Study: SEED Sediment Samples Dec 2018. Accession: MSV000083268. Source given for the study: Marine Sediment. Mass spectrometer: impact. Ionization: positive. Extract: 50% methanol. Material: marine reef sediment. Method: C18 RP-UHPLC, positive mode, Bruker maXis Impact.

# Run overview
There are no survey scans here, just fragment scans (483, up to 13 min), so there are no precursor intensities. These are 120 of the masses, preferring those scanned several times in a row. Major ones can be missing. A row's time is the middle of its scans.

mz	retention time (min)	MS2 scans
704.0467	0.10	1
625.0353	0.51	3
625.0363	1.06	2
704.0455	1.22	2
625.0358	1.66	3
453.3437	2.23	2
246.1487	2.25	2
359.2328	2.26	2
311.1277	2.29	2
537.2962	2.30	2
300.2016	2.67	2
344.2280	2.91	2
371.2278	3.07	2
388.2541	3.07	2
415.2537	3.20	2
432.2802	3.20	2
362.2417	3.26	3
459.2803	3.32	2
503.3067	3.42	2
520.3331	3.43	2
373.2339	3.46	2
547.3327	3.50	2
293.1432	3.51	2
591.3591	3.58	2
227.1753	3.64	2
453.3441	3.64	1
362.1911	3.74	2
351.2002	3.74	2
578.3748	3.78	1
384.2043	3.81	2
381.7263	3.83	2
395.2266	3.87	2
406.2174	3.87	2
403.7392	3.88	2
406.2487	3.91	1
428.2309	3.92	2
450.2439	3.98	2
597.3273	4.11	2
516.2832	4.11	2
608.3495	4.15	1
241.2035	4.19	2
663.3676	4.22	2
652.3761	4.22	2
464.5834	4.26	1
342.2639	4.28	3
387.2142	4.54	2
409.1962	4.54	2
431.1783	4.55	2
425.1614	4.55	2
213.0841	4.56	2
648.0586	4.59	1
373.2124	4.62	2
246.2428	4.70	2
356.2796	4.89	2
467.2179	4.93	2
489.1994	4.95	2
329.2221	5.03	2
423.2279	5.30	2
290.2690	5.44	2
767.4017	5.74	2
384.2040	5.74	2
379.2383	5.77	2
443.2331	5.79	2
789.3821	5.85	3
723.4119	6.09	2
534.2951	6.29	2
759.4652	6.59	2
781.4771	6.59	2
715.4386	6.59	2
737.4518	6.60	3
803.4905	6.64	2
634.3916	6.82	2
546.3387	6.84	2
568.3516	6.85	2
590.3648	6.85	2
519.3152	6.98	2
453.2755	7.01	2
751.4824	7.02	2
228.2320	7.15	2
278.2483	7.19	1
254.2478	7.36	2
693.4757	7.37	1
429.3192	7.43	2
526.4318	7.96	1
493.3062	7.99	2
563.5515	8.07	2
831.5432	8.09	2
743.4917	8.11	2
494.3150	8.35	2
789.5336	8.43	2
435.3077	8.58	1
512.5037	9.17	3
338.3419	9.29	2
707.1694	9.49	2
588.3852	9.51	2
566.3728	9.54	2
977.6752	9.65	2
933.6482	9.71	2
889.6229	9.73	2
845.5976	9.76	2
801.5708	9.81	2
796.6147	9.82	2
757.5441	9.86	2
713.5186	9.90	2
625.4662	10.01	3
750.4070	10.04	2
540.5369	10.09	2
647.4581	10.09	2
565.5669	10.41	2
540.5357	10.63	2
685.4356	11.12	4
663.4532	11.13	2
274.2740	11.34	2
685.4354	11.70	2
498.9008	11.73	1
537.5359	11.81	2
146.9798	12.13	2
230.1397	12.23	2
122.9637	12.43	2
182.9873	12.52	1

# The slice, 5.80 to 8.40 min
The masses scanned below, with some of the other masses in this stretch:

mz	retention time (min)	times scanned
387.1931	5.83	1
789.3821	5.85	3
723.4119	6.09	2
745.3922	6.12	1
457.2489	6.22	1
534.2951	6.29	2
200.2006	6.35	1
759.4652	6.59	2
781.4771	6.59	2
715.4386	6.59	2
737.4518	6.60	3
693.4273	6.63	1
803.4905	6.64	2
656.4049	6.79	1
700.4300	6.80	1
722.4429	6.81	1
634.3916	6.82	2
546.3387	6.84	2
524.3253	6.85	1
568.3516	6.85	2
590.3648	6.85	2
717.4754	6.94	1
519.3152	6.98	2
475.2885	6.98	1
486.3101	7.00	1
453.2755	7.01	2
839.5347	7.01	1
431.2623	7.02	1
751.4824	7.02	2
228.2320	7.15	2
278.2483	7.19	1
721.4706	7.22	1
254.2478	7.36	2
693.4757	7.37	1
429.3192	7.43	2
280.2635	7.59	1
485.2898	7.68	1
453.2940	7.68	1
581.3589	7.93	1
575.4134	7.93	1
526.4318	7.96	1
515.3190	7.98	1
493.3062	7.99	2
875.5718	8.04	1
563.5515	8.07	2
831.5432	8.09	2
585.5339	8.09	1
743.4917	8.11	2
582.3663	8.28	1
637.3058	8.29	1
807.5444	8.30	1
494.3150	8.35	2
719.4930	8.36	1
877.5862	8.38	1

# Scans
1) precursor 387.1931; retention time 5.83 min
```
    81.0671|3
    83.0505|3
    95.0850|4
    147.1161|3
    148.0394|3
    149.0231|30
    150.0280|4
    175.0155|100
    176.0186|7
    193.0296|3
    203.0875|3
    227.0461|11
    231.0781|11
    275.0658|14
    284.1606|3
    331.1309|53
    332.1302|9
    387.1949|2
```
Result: Ion formula probably C19H32O6P+.
Peak formulas, by exact mass: 149.0231 C8H5O3+; 175.0155 C6H8O4P+; 227.0461 C10H12O4P+; 231.0781 C10H16O4P+; 331.1309 C15H24O6P+ (C4H8 lost); 387.1949 C19H32O6P+ precursor
Ranked candidates for C19H31O6P [M+H]+: 18% CC(C)(C)c1ccc(OP2(=O)OCC(CO)(CO)CO2)c(C(C)(C)C)c1 (in silico); 82% not listed

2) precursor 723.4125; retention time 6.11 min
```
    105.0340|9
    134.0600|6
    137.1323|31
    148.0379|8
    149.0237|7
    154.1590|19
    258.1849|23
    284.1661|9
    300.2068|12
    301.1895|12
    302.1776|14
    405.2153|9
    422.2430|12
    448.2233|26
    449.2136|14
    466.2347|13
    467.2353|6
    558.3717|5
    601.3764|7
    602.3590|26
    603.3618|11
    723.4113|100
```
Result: Likely formula C43H54N4O6 ([M+H]+, ion C43H55N4O6+).
Peak formulas, by exact mass: 105.0340 C7H5O+; 134.0600 C8H8NO+; 137.1323 C10H17+; 148.0379 C6H4N4O+•; 149.0237 C8H5O3+; 154.1590 C10H20N+; 258.1849 C17H24NO+; 300.2068 C18H26N3O+; 301.1895 C18H25N2O2+; 302.1776 C21H22N2+•; 405.2153 C25H29N2O3+; 422.2430 C25H32N3O3+; 558.3717 C40H48NO+; 601.3764 C41H49N2O2+; 723.4113 C43H55N4O6+ precursor

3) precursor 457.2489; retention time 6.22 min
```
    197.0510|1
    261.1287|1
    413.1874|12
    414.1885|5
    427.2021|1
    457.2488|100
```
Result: The ion is C29H33N2O3+. A better scan would help confirm this.

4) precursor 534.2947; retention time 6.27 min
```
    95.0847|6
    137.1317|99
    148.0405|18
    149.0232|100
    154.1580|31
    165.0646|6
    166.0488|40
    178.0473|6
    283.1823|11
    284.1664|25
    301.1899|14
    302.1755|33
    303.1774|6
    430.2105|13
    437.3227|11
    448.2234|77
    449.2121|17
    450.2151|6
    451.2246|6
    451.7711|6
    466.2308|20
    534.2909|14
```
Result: Precursor loses C5H8 to 466.2308. Low-mass fragments fit 137.1317 C10H17+, 95.0847 C7H11+.

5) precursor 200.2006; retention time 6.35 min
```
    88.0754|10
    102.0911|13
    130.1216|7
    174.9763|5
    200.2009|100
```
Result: [M+H]+ of C12H25NO; a weak lead is 3-methylbutan-1-amine heptanoyl chloride, CCCCCCC(=O)NCCC(C)C or something close to it.
Peak formulas, by exact mass: 88.0754 C4H10NO+; 102.0911 C5H12NO+ (C7H14 lost); 130.1216 C7H16NO+ (C5H10 lost); 200.2009 C12H26NO+ precursor

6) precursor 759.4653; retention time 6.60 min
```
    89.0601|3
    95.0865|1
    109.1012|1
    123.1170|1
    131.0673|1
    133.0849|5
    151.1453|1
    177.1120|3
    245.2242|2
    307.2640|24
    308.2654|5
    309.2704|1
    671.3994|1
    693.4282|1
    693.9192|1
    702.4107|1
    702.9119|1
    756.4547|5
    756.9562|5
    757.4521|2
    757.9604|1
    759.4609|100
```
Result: Low-mass fragments fit 123.1170 C9H15+, 89.0601 C4H9O2+.

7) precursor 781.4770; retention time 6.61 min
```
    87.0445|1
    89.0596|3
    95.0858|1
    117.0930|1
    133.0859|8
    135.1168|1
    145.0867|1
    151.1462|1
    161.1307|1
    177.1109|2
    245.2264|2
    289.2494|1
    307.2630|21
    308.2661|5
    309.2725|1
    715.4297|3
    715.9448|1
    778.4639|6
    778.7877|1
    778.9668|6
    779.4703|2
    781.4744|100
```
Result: Ion formula probably C42H69O13+. A better scan would help confirm this.
Peak formulas, by exact mass: 87.0445 C4H7O2+; 89.0596 C4H9O2+; 95.0858 C7H11+; 133.0859 C6H13O3+; 135.1168 C10H15+; 177.1109 C8H17O4+; 245.2264 C18H29+; 307.2630 C20H35O2+; 781.4744 C42H69O13+ precursor

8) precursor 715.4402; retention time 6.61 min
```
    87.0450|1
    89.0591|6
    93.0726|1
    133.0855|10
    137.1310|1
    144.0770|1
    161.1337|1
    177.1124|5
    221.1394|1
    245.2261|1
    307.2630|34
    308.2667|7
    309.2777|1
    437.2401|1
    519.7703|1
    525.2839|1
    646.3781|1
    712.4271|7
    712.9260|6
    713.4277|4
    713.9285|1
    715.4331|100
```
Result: Low-mass fragments fit 133.0855 C6H13O3+, 89.0591 C4H9O2+. Possible markers: 133.0855 (polyethylene glycol unit), 89.0591 (polyethylene glycol unit).

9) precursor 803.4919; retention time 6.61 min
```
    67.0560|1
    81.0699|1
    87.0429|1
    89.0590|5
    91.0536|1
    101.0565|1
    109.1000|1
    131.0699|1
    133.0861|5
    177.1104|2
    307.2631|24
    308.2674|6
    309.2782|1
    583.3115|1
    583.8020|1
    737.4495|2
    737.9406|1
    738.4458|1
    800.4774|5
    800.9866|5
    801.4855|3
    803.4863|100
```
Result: Low-mass fragments fit 133.0861 C6H13O3+, 131.0699 C6H11O3+, 89.0590 C4H9O2+. Possible markers: 133.0861 (polyethylene glycol unit), 89.0590 (polyethylene glycol unit).

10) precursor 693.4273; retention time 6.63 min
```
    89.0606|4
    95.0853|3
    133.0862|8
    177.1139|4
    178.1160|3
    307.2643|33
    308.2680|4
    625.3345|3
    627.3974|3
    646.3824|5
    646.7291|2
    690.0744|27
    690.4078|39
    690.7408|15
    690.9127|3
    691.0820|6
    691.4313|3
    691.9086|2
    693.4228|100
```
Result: Low-mass fragments fit 133.0862 C6H13O3+, 95.0853 C7H11+. Possible markers: 133.0862 (polyethylene glycol unit).

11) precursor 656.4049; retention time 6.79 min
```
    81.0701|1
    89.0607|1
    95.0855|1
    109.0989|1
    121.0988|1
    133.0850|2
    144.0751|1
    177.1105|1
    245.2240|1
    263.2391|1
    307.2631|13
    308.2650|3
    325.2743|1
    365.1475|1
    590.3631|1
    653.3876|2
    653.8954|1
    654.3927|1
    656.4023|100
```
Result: Low-mass fragments fit 95.0855 C7H11+, 81.0701 C6H9+.

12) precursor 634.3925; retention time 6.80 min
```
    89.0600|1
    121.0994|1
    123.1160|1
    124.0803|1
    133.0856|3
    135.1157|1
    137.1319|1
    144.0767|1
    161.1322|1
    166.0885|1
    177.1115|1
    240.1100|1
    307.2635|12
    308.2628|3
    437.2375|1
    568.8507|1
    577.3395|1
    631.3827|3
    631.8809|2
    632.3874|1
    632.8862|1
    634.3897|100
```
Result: Low-mass fragments fit 161.1322 C12H17+, 144.0767 C5H10N3O2+, 133.0856 C6H13O3+, 123.1160 C9H15+, 89.0600 C4H9O2+. Possible markers: 133.0856 (polyethylene glycol unit).

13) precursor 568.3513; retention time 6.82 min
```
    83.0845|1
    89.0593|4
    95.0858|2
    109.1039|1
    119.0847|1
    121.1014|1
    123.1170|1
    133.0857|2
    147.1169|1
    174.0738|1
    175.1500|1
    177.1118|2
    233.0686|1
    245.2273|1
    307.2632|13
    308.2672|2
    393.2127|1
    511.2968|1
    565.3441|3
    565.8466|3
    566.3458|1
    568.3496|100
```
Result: Low-mass fragments fit 133.0857 C6H13O3+, 123.1170 C9H15+, 121.1014 C9H13+, 119.0847 C9H11+, 95.0858 C7H11+, 89.0593 C4H9O2+. Possible markers: 133.0857 (polyethylene glycol unit), 89.0593 (polyethylene glycol unit).

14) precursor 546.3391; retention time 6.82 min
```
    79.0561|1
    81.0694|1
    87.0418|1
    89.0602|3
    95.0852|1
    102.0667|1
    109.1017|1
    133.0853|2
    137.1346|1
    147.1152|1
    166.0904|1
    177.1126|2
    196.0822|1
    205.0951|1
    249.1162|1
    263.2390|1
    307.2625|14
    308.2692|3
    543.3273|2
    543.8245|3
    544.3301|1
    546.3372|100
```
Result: Low-mass fragments fit 133.0853 C6H13O3+, 95.0852 C7H11+, 81.0694 C6H9+. Possible markers: 133.0853 (polyethylene glycol unit).

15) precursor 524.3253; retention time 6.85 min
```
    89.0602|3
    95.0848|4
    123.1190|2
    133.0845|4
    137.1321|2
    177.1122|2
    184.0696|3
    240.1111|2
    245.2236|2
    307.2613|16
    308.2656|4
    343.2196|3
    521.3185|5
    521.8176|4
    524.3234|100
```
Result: Low-mass fragments fit 137.1321 C10H17+, 95.0848 C7H11+.

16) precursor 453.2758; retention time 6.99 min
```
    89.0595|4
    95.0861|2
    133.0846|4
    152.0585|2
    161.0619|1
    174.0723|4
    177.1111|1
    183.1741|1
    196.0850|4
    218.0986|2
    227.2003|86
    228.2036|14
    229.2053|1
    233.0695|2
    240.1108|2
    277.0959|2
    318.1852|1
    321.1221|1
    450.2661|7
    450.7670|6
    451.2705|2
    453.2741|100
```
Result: [M+H]+ of C27H36N2O4; best candidate, uncertain: Repaglinide, CCOc1cc(CC(=O)NC(CC(C)C)c2ccccc2N2CCCCC2)ccc1C(=O)O. A better scan would help confirm this.
Peak formulas, by exact mass: 227.2003 C14H27O2+
Ranked candidates for C27H36N2O4 [M+H]+: 50% Repaglinide, CCOc1cc(CC(=O)NC(CC(C)C)c2ccccc2N2CCCCC2)ccc1C(=O)O; 50% not listed

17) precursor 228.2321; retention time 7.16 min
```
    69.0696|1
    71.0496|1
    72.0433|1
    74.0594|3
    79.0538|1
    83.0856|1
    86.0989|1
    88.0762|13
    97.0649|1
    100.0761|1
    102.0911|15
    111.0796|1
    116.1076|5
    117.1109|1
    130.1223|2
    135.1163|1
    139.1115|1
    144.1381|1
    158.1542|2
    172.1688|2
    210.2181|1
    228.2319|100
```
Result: Likely Tetradecanamide, CCCCCCCCCCCCCC(N)=O or a close isomer (C14H29NO, [M+H]+).
Peak formulas, by exact mass: 69.0696 C5H9+; 71.0496 C4H7O+; 72.0433 C3H6NO+; 74.0594 C3H8NO+; 83.0856 C6H11+; 88.0762 C4H10NO+; 97.0649 C6H9O+; 100.0761 C5H10NO+; 102.0911 C5H12NO+; 111.0796 C7H11O+; 116.1076 C6H14NO+; 130.1223 C7H16NO+ (C7H14 lost); 144.1381 C8H18NO+ (C6H12 lost); 158.1542 C9H20NO+ (C5H10 lost); 172.1688 C10H22NO+ (C4H8 lost); 228.2319 C14H30NO+ precursor

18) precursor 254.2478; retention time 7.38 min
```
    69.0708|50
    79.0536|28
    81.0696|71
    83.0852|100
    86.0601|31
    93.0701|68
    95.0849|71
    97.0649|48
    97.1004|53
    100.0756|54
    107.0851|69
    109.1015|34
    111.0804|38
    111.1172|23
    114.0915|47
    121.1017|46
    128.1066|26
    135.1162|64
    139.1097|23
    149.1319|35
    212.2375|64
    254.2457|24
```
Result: Likely formula C16H31NO ([M+H]+, ion C16H32NO+).
Peak formulas, by exact mass: 79.0536 C6H7+; 81.0696 C6H9+; 83.0852 C6H11+; 86.0601 C4H8NO+; 93.0701 C7H9+; 95.0849 C7H11+; 97.0649 C6H9O+; 97.1004 C7H13+; 100.0756 C5H10NO+; 107.0851 C8H11+; 109.1015 C8H13+; 111.0804 C7H11O+; 111.1172 C8H15+; 114.0915 C6H12NO+; 121.1017 C9H13+; 128.1066 C7H14NO+; 135.1162 C10H15+; 212.2375 C14H30N+ (C2H2O lost); 254.2457 C16H32NO+ precursor

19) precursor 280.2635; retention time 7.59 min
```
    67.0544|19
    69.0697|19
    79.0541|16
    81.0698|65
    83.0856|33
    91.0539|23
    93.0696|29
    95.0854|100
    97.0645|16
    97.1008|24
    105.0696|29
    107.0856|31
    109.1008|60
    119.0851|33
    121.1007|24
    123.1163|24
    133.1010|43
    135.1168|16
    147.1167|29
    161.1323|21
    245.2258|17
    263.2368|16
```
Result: Tentatively the lipid FA 18:2 amide (C18H33NO, [M+H]+).
Peak formulas, by exact mass: 67.0544 C5H7+; 69.0697 C5H9+; 79.0541 C6H7+; 81.0698 C6H9+; 83.0856 C6H11+; 91.0539 C7H7+; 93.0696 C7H9+; 95.0854 C7H11+; 97.0645 C6H9O+; 97.1008 C7H13+; 105.0696 C8H9+; 107.0856 C8H11+; 109.1008 C8H13+; 119.0851 C9H11+; 121.1007 C9H13+; 123.1163 C9H15+; 133.1010 C10H13+; 135.1168 C10H15+; 147.1167 C11H15+; 245.2258 C18H29+ (H2O + NH3 lost); 263.2368 C18H31O+ (NH3 lost)

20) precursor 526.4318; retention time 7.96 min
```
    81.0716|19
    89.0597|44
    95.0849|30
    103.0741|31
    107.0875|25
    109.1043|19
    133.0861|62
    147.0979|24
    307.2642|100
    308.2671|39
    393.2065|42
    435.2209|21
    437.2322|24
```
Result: Low-mass fragments fit 133.0861 C6H13O3+, 95.0849 C7H11+, 89.0597 C4H9O2+. Possible markers: 133.0861 (polyethylene glycol unit), 89.0597 (polyethylene glycol unit).

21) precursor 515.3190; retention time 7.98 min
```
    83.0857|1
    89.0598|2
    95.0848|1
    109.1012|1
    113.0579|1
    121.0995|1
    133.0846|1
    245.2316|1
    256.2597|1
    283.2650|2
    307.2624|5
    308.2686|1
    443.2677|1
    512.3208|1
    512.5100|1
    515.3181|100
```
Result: Low-mass fragments fit 109.1012 C8H13+, 95.0848 C7H11+, 89.0598 C4H9O2+, 83.0857 C6H11+. Possible markers: 89.0598 (polyethylene glycol unit).

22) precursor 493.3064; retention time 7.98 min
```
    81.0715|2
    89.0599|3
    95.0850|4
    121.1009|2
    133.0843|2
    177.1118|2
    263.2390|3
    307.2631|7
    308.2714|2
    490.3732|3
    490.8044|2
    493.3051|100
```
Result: Ion formula probably C30H41N2O4+. A better scan would help confirm this.
Peak formulas, by exact mass: 95.0850 C7H11+; 121.1009 C9H13+; 307.2631 C20H35O2+; 493.3051 C30H41N2O4+ precursor

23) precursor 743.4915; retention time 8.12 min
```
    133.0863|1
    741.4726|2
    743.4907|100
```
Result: Ion formula probably C38H72NaO12+. Another ion of the same compound would help confirm this.

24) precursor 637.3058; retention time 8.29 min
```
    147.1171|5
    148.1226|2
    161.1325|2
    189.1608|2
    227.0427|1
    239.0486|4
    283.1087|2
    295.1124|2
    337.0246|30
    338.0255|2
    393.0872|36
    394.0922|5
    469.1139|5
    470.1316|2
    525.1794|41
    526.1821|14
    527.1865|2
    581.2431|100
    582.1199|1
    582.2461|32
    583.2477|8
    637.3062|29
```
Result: Ion formula probably C33H51O8P2+.
Peak formulas, by exact mass: 147.1171 C11H15+; 337.0246 C18H10O5P+; 525.1794 C25H35O8P2+; 581.2431 C29H43O8P2+ (C4H8 lost); 637.3062 C33H51O8P2+ precursor
Ranked candidates for C33H50O8P2 [M+H]+: 47% CC(C)(C)c1ccc(OP2(=O)OCC3(CO2)COP(=O)(Oc2ccc(C(C)(C)C)cc2C(C)(C)C)OC3)c(C(C)(C)C)c1; 53% not listed

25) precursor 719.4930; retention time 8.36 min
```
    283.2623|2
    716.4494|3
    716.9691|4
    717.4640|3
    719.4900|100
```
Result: Ion formula probably C36H72NaO12+. Another ion of the same compound would help confirm this.

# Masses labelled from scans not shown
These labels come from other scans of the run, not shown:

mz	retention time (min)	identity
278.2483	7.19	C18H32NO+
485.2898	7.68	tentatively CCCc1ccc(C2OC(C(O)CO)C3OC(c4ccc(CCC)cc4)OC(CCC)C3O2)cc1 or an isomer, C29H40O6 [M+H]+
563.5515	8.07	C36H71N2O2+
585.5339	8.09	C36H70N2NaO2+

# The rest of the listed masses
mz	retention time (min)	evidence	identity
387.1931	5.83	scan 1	tentatively C19H32O6P+
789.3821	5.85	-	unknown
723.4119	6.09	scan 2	probably C43H54N4O6 [M+H]+
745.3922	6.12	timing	probably [M+Na]+ of the molecule that gives 723.4119 (C43H54N4O6)
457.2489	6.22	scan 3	probably C29H33N2O3+
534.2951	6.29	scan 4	unknown
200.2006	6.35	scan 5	tentatively 3-methylbutan-1-amine heptanoyl chloride or an isomer, C12H25NO [M+H]+
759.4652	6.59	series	likely a PEG-type polymer or detergent, in a series with steps of C2H4O
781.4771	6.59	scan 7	tentatively C42H69O13+, in a PEG-type series, so probably a contaminant
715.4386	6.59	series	likely a PEG-type polymer or detergent, in a series with steps of C2H4O
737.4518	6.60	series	likely a PEG-type polymer or detergent, in a series with steps of C2H4O
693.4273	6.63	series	likely a PEG-type polymer or detergent, in a series with steps of C2H4O
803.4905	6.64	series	likely a PEG-type polymer or detergent, in a series with steps of C2H4O
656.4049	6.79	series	likely a PEG-type polymer or detergent, in a series with steps of C2H4O
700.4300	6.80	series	likely a PEG-type polymer or detergent, in a series with steps of C2H4O
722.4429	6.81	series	likely a PEG-type polymer or detergent, in a series with steps of C2H4O
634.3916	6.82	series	likely a PEG-type polymer or detergent, in a series with steps of C2H4O
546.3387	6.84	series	likely a PEG-type polymer or detergent, in a series with steps of C2H4O
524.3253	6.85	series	likely a PEG-type polymer or detergent, in a series with steps of C2H4O
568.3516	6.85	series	likely a PEG-type polymer or detergent, in a series with steps of C2H4O
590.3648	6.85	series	likely a PEG-type polymer or detergent, in a series with steps of C2H4O
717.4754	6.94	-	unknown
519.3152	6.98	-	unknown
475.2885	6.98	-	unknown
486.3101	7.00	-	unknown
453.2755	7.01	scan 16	tentatively Repaglinide, C27H36N2O4 [M+H]+
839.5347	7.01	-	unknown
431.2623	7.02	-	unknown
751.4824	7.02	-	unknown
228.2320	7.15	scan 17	likely Tetradecanamide or an isomer, C14H29NO [M+H]+, usually a lab contaminant
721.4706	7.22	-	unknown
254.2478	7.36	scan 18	probably C16H31NO [M+H]+
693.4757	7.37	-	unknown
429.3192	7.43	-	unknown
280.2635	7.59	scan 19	tentatively FA 18:2 amide, C18H33NO [M+H]+
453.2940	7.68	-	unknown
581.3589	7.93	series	likely a PEG-type polymer or detergent, in a series with steps of C2H4O
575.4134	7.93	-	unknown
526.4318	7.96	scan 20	unknown
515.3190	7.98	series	likely a PEG-type polymer or detergent, in a series with steps of C2H4O
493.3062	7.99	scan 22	tentatively C30H41N2O4+
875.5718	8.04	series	likely a PEG-type polymer or detergent, in a series with steps of C2H4O
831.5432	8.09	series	likely a PEG-type polymer or detergent, in a series with steps of C2H4O
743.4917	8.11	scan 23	tentatively C38H72NaO12+, in a PEG-type series, so probably a contaminant
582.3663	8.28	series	likely a PEG-type polymer or detergent, in a series with steps of C2H4O
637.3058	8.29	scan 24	tentatively C33H51O8P2+
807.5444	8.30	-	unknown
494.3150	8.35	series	likely a PEG-type polymer or detergent, in a series with steps of C2H4O
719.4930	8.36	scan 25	tentatively C36H72NaO12+
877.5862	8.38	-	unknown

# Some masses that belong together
- At 6.09 min, 2 masses probably come from one molecule, C43H54N4O6: 723.4119 [M+H]+ and 745.3922 [M+Na]+.